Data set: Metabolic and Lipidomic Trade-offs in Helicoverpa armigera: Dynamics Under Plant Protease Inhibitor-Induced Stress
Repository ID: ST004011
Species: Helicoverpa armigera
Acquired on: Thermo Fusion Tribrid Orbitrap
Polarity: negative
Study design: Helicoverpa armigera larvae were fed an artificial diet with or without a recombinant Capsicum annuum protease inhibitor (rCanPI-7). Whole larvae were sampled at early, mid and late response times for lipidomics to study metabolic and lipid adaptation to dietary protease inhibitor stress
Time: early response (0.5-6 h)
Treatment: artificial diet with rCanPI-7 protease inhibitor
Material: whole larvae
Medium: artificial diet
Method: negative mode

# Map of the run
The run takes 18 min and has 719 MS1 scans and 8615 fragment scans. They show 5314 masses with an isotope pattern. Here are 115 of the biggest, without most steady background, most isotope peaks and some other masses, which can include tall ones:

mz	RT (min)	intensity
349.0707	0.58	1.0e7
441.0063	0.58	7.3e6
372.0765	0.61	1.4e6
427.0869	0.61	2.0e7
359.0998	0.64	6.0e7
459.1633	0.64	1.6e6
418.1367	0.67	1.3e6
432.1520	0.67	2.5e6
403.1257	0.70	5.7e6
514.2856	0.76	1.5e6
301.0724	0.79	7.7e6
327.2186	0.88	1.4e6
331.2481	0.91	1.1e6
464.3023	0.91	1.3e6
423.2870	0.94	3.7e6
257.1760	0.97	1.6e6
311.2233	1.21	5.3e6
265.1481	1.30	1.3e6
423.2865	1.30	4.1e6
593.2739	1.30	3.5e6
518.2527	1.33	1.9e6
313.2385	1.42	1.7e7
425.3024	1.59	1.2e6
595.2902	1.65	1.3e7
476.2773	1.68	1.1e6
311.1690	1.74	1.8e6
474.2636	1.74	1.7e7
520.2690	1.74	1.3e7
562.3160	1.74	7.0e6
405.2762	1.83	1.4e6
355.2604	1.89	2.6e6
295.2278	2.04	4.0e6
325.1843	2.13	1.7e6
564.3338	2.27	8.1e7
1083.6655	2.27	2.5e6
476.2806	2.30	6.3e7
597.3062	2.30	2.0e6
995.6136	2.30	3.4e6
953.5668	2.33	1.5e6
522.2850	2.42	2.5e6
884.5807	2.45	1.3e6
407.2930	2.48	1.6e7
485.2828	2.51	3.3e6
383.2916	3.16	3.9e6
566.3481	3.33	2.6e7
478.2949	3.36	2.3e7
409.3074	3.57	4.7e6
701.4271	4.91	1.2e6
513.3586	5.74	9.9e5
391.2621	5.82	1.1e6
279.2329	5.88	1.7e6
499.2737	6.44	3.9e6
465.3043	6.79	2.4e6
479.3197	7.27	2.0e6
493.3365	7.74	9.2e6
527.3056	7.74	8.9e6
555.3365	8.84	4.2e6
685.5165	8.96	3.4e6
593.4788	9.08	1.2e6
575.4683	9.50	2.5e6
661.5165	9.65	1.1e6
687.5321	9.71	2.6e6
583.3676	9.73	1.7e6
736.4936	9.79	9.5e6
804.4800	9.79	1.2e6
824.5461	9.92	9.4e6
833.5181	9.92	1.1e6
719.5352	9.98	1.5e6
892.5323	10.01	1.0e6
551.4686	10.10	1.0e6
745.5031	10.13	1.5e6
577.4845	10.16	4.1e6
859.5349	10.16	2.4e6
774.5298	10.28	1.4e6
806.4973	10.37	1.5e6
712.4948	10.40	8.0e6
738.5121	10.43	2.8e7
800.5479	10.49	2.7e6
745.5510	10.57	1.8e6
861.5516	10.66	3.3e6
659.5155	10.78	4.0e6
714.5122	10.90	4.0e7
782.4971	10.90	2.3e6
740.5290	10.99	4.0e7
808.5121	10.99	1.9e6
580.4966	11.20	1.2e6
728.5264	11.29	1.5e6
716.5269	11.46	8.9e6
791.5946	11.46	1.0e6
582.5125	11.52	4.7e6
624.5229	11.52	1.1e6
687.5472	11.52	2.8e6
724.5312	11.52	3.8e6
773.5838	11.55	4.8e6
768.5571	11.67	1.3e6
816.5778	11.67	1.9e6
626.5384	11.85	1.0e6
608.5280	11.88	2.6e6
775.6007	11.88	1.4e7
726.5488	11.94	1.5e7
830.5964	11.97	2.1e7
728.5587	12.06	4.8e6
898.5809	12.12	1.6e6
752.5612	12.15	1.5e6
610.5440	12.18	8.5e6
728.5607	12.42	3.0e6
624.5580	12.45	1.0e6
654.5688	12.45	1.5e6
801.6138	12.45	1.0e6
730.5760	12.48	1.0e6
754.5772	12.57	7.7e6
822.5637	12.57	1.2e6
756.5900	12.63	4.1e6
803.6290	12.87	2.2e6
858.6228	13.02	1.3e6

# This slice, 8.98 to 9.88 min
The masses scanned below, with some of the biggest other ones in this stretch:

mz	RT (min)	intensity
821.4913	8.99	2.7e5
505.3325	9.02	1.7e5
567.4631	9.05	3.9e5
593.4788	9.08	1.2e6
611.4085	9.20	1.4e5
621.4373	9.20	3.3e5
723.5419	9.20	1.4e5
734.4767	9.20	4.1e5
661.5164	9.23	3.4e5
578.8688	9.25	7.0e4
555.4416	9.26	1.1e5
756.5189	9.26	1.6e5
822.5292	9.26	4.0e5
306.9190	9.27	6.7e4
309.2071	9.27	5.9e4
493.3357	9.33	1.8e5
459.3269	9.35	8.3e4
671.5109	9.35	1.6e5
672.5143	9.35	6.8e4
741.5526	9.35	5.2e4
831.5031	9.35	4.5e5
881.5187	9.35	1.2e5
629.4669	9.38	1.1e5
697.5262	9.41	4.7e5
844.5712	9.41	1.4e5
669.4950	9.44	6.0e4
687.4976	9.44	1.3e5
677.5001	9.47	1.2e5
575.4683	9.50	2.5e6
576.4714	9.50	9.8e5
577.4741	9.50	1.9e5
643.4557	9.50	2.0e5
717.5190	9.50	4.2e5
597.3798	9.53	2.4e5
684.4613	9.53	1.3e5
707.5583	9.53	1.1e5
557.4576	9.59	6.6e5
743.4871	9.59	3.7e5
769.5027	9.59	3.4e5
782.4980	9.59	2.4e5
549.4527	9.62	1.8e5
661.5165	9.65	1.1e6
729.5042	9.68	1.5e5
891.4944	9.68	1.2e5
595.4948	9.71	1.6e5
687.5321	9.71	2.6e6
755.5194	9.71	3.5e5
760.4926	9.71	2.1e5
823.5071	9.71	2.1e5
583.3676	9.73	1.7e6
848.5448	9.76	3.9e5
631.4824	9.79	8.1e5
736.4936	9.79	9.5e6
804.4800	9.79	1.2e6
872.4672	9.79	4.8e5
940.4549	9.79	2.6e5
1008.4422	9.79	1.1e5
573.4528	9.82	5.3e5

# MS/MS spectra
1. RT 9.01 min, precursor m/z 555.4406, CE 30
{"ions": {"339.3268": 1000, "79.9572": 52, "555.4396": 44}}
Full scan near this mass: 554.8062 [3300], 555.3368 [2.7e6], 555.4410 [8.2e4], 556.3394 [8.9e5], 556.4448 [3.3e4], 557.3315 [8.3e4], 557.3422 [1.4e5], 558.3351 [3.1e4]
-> Tentative composition C36H59O4-. This ion alone may not settle the call. The spectrum may be mixed.
Peaks: 555.4396 precursor; 339.3268 C22H43O2-

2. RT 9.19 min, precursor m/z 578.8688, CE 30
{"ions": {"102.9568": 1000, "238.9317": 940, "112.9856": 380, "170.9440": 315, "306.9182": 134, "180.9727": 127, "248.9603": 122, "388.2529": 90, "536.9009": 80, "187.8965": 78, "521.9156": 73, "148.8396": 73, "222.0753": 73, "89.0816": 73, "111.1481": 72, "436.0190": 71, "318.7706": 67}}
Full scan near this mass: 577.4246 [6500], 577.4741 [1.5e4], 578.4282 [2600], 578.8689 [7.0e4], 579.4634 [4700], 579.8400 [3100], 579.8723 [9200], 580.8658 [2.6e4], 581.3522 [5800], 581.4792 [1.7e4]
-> Reads as inorganic or metal-containing ion.

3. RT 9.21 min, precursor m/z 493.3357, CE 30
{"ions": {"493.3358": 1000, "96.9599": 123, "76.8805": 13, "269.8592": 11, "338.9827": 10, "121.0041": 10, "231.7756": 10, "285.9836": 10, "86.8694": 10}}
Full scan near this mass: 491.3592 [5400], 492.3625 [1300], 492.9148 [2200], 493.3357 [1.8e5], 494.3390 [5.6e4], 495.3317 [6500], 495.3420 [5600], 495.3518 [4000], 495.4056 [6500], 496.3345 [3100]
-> [M-H]- of C29H50O4S; a weak lead is beta-Sitosteryl sulfate, CCC(CCC(C)C1CCC2C3CC=C4CC(OS(=O)(=O)O)CCC4(C)C3CCC12C)C(C)C or something close to it. Class: Steroids and steroid derivatives.
Chance of each structure for C29H50O4S [M-H]-: 0.29 beta-Sitosteryl sulfate, CCC(CCC(C)C1CCC2C3CC=C4CC(OS(=O)(=O)O)CCC4(C)C3CCC12C)C(C)C; 0.15 CCC(CCC(C)C1CCC2C3=CCC4CC(OS(=O)(=O)O)CCC4(C)C3CCC21C)C(C)C; 0.11 CC(C)CCCC(C)C1CCC2(C)C3CC=C4CC(OS(=O)(=O)O)CCC4(C)C3(C)CCC12C; 0.06 CCC(CCC(C)C1CCC2C3C=CC4CC(OS(=O)(=O)O)CCC4(C)C3CCC12C)C(C)C; 0.39 none of these
Peaks: 493.3358 precursor; 96.9599 HO4S-

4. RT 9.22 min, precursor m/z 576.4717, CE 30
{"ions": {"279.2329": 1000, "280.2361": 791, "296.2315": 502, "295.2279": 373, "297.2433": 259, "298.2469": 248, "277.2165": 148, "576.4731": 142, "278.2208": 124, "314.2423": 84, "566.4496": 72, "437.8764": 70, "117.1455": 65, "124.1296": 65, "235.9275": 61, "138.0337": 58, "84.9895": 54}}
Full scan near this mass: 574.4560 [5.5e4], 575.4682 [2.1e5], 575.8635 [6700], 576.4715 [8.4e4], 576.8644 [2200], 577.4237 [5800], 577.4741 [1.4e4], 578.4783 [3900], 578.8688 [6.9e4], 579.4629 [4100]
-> Ion C36H63O5-, likely [M-H]- of C36H64O5; structure open. Class: Fatty Acyls. The selected precursor is its M+1 isotope peak.

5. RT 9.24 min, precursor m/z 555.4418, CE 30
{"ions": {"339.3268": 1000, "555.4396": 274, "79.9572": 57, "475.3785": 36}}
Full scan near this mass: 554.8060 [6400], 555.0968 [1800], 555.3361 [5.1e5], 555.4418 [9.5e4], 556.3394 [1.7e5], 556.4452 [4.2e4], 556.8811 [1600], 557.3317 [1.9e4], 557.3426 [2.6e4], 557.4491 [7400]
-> Tentative composition C36H59O4-. This ion alone may not settle the call. The spectrum may be mixed.
Peaks: 555.4396 precursor; 339.3268 C22H43O2-

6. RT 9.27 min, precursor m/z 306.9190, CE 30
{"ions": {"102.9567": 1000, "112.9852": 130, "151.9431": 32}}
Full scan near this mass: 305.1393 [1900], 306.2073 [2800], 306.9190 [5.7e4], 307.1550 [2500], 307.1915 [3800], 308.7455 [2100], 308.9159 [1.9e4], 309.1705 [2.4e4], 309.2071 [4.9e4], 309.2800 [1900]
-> Reads as inorganic or metal-containing ion.

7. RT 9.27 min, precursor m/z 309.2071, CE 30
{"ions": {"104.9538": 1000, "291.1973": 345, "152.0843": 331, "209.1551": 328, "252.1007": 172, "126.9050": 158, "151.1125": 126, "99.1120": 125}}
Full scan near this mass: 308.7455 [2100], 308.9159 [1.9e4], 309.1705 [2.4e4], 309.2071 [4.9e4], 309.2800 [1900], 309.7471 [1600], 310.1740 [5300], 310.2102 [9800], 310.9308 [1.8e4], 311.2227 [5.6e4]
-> Tentative composition C18H29O4-. Much of the strong signal is not assigned to this ion. The spectrum may be mixed.

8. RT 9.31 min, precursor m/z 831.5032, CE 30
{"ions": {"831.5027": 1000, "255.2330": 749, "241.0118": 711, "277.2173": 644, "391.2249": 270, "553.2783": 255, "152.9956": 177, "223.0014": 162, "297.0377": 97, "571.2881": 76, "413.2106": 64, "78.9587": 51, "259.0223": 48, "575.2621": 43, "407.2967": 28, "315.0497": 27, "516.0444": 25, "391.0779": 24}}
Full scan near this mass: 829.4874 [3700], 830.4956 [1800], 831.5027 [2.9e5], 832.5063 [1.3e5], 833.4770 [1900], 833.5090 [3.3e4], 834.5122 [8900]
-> The fragments point to phosphatidylinositol: PI 16:0_18:3, C43H77O13P, [M-H]-.
Peaks: 831.5027 precursor; 575.2621 C27H44O11P-; 571.2881 C25H48O12P-; 553.2783 C25H46O11P-; 391.2249 C19H36O6P-; 297.0377 C9H14O9P-; 277.2173 C18H29O2-; 259.0223 C6H12O9P-; 255.2330 C16H31O2-; 241.0118 C6H10O8P-; 223.0014 C6H8O7P-; 152.9956 C3H6O5P-; 78.9587 O3P-

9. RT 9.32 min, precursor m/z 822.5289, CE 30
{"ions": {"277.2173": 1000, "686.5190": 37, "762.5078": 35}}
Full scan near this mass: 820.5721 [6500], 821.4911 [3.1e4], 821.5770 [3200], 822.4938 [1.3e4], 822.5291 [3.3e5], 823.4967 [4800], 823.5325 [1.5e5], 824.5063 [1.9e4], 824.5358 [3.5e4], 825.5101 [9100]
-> The fragments point to phosphatidylcholine: PC 18:3_18:3, C44H76NO8P, [M+HCOO]-.
Peaks: 277.2173 C18H29O2-

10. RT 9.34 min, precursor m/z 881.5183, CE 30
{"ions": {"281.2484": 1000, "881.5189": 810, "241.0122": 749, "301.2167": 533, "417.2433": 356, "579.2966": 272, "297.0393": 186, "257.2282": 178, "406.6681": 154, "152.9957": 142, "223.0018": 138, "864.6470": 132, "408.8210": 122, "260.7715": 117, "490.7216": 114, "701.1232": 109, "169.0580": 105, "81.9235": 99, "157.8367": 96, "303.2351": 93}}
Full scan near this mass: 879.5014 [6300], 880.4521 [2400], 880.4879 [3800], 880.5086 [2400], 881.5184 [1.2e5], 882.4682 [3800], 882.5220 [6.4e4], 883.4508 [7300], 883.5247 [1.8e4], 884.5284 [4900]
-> phosphatidylinositol; PI 18:1_20:5; C47H79O13P; [M-H]-.
Peaks: 881.5189 precursor; 579.2966 C27H48O11P-; 301.2167 C20H29O2-; 281.2484 C18H33O2-; 257.2282 C19H29-; 241.0122 C6H10O8P-; 223.0018 C6H8O7P-; 152.9957 C3H6O5P-

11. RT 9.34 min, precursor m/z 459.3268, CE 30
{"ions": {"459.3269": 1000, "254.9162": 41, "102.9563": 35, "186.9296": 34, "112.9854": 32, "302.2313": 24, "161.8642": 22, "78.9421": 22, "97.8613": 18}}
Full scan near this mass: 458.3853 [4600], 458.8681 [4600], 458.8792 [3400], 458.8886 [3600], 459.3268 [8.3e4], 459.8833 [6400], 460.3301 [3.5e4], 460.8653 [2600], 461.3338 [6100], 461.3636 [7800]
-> Tentative composition C32H43O2-. This ion alone may not settle the call.

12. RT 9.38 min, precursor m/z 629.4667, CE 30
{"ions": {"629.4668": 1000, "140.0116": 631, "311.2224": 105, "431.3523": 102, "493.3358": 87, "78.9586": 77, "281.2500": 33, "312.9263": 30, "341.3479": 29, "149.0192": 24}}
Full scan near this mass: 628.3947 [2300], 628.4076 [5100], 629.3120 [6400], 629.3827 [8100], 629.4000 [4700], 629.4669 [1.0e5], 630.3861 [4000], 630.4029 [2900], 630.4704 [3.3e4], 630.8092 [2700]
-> Ion C34H66N2O6P-, likely [M-H]- of C34H67N2O6P; structure open. Class: Organic phosphoric acids and derivatives.
Peaks: 629.4668 precursor; 431.3523 C28H47O3-; 281.2500 C18H33O2-; 140.0116 C2H7NO4P-; 78.9586 O3P-

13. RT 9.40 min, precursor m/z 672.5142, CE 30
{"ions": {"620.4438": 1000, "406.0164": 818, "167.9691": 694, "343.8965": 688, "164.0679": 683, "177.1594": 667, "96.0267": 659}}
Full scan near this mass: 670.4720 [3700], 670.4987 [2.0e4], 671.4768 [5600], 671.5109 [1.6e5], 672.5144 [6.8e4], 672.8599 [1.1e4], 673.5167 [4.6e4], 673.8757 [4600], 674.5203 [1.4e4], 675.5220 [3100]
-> Tentative composition C38H71O9-. The selected precursor is its M+1 isotope peak.

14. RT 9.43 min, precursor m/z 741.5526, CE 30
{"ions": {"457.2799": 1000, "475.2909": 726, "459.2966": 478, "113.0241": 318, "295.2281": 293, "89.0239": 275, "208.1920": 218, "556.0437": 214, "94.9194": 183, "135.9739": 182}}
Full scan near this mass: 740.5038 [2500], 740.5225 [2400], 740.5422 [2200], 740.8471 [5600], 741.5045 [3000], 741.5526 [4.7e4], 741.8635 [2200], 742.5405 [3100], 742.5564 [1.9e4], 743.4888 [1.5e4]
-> Tentative composition C42H77O10-.
Peaks: 475.2909 C24H43O9-; 459.2966 C24H43O8-; 457.2799 C24H41O8-; 295.2281 C18H31O3-; 113.0241 C5H5O3-; 89.0239 C3H5O3-

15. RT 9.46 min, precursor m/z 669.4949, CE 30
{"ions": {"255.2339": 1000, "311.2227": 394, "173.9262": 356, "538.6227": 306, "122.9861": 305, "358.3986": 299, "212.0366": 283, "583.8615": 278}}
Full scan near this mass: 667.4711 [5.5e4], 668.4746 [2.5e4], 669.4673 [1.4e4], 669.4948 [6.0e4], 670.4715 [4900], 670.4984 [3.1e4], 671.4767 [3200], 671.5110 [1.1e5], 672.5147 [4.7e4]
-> Tentative composition C38H69O9-. This scan alone may not settle the call. Much of the strong signal is not assigned to this ion.

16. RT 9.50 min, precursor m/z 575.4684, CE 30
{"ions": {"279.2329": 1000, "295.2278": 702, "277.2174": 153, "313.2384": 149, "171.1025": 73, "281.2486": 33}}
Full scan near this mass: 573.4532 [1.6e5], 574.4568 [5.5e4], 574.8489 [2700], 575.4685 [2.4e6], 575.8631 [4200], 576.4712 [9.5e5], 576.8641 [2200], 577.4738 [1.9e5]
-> The ion is C36H63O5-. Class: Fatty Acyls.
Peaks: 313.2384 C18H33O4-; 295.2278 C18H31O3-; 279.2329 C18H31O2-; 277.2174 C18H29O2-; 171.1025 C9H15O3-

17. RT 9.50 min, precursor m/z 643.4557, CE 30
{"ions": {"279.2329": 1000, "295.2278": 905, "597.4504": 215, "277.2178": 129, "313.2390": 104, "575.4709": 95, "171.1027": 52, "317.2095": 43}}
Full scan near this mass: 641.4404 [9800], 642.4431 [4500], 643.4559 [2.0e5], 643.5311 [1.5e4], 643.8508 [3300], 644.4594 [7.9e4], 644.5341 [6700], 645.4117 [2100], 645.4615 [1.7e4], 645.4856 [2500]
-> The ion is C37H64NaO7-. Class: Fatty Acyls. This ion alone may not settle the call.
Peaks: 597.4504 C36H62NaO5-; 575.4709 C36H63O5-; 317.2095 C18H30NaO3-; 313.2390 C18H33O4-; 295.2278 C18H31O3-; 279.2329 C18H31O2-; 277.2178 C18H29O2-; 171.1027 C9H15O3-

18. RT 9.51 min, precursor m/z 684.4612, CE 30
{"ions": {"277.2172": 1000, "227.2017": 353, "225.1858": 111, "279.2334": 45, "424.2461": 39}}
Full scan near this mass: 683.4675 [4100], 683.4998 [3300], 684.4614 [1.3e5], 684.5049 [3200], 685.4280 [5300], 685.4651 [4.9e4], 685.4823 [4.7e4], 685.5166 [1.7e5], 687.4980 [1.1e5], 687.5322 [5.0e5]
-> Lipid: PE 14:0_18:3 (C37H68NO8P, [M-H]-).
Peaks: 279.2334 C18H31O2-; 277.2172 C18H29O2-; 227.2017 C14H27O2-; 225.1858 C14H25O2-

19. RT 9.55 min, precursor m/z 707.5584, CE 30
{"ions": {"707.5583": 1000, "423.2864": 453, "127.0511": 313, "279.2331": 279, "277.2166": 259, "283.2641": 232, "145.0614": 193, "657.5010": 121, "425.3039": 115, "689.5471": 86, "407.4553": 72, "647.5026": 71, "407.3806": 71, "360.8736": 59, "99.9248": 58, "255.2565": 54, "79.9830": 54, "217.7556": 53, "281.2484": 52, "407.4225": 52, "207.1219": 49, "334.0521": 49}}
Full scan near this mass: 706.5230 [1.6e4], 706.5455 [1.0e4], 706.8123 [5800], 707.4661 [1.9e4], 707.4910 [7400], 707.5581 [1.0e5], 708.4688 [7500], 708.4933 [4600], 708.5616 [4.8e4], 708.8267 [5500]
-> Tentative composition C41H75N2O7-.
Peaks: 707.5583 precursor; 689.5471 C41H73N2O6-; 657.5010 C40H67NO6-•; 647.5026 C38H67N2O6-; 425.3039 C23H41N2O5-; 423.2864 C23H39N2O5-; 283.2641 C18H35O2-; 281.2484 C18H33O2-; 279.2331 C18H31O2-; 277.2166 C18H29O2-; 145.0614 C5H9N2O3-; 127.0511 C5H7N2O2-

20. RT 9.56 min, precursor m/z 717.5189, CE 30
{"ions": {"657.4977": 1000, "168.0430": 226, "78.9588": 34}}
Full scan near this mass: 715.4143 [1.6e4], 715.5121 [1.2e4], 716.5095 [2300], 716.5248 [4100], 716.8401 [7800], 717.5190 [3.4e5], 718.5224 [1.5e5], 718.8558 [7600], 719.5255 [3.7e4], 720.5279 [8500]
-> The ion is C38H74N2O8P-. Class: Sphingolipids.
Peaks: 657.4977 C36H70N2O6P-; 168.0430 C4H11NO4P-

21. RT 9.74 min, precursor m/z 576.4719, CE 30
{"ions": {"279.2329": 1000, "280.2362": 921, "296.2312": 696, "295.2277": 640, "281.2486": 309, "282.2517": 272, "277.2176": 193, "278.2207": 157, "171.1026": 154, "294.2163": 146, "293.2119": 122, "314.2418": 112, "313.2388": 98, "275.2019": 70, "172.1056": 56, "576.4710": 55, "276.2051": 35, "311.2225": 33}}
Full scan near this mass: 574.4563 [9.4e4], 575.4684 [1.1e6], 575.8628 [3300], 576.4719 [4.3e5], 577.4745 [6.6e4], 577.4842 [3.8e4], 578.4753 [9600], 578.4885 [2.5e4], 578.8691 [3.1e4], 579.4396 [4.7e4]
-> Ion C36H63O5-, likely [M-H]- of C36H64O5; structure open. Class: Fatty Acyls. The selected precursor is its M+1 isotope peak.

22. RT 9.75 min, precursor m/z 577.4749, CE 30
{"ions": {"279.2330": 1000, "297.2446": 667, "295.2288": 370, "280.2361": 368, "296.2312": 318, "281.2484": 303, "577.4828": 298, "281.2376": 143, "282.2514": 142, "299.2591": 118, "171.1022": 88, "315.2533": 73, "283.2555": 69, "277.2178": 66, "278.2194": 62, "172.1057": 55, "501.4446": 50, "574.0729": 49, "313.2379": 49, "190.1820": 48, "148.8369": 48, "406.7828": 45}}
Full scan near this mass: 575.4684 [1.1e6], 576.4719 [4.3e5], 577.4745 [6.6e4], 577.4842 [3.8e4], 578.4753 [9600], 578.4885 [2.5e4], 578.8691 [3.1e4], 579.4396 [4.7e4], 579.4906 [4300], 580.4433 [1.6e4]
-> Ion C36H63O5-, likely [M-H]- of C36H64O5; structure open. The selected precursor is its M+2 isotope peak.

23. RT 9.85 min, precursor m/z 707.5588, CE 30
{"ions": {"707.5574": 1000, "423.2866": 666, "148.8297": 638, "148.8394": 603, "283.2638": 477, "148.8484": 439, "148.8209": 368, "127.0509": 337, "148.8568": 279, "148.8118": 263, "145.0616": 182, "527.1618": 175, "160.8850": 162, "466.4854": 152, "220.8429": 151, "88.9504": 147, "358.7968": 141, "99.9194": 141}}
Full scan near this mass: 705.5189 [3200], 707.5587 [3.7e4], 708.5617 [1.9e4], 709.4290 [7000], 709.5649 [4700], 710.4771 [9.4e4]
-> Tentative composition C41H75N2O7-. This scan alone may not settle the call. Much of the strong signal is not assigned to this ion.

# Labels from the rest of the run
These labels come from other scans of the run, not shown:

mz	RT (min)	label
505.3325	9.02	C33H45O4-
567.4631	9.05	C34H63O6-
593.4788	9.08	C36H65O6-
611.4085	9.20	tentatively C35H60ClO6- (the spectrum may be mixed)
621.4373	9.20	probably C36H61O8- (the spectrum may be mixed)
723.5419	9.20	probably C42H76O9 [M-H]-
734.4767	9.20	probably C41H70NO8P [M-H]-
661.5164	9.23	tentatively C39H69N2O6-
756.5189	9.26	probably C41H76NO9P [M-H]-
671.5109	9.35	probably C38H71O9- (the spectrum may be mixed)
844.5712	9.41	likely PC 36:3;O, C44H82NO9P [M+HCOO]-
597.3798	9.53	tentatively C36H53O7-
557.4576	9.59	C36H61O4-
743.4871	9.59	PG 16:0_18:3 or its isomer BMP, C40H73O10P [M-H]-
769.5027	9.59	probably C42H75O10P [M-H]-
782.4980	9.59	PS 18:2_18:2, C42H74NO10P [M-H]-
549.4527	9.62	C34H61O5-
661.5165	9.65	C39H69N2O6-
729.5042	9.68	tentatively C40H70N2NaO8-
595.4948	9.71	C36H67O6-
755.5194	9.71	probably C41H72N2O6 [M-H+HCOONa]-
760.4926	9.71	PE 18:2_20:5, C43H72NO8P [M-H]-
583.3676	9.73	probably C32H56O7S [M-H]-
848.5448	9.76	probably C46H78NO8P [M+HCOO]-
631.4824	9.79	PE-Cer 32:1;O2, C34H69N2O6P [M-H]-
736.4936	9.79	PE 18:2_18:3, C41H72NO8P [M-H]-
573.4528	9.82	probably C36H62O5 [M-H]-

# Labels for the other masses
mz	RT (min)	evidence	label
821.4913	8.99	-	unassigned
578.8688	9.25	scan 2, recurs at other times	probably an inorganic or metal-containing ion (perhaps background, or a peak's tail)
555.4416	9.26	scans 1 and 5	tentatively C36H59O4- (the spectrum may be mixed)
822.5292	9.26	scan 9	PC 18:3_18:3, C44H76NO8P [M+HCOO]-
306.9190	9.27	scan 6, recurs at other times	probably an inorganic or metal-containing ion (perhaps background, or a peak's tail)
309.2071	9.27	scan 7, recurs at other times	tentatively C18H29O4- (the spectrum may be mixed) (perhaps background, or a peak's tail)
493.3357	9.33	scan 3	tentatively beta-Sitosteryl sulfate or an isomer, C29H50O4S [M-H]-
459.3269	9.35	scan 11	tentatively C32H43O2-
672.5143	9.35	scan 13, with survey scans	probably an isotope peak of 671.5109
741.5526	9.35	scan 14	tentatively C42H77O10-
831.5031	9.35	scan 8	PI 16:0_18:3, C43H77O13P [M-H]-
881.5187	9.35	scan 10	PI 18:1_20:5, C47H79O13P [M-H]-
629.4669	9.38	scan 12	probably C34H67N2O6P [M-H]-
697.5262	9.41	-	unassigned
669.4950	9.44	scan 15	tentatively C38H69O9- (the spectrum may be mixed)
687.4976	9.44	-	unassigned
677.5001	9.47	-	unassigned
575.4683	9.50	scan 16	C36H63O5-
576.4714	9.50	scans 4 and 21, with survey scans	probably an isotope peak of 575.4683
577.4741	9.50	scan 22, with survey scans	probably an isotope peak of 575.4683
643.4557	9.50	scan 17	probably C37H64NaO7-
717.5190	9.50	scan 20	C38H74N2O8P-
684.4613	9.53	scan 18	PE 14:0_18:3, C37H68NO8P [M-H]-
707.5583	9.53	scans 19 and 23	tentatively C41H75N2O7-
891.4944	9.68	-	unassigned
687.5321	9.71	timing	probably [M-H]- of the molecule that gives 755.5194 (C41H72N2O6)
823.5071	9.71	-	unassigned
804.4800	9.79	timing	probably [M-H+HCOONa]- of the molecule that gives 736.4936 (PE 18:2_18:3)
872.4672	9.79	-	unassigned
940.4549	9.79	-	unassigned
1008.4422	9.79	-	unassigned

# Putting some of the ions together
- At 9.71 min, 2 masses probably come from one molecule, C41H72N2O6: 755.5194 [M-H+HCOONa]- and 687.5321 [M-H]-.
- At 9.79 min, 2 masses probably come from one molecule, PE 18:2_18:3 (C41H72NO8P): 736.4936 [M-H]- and 804.4800 [M-H+HCOONa]-.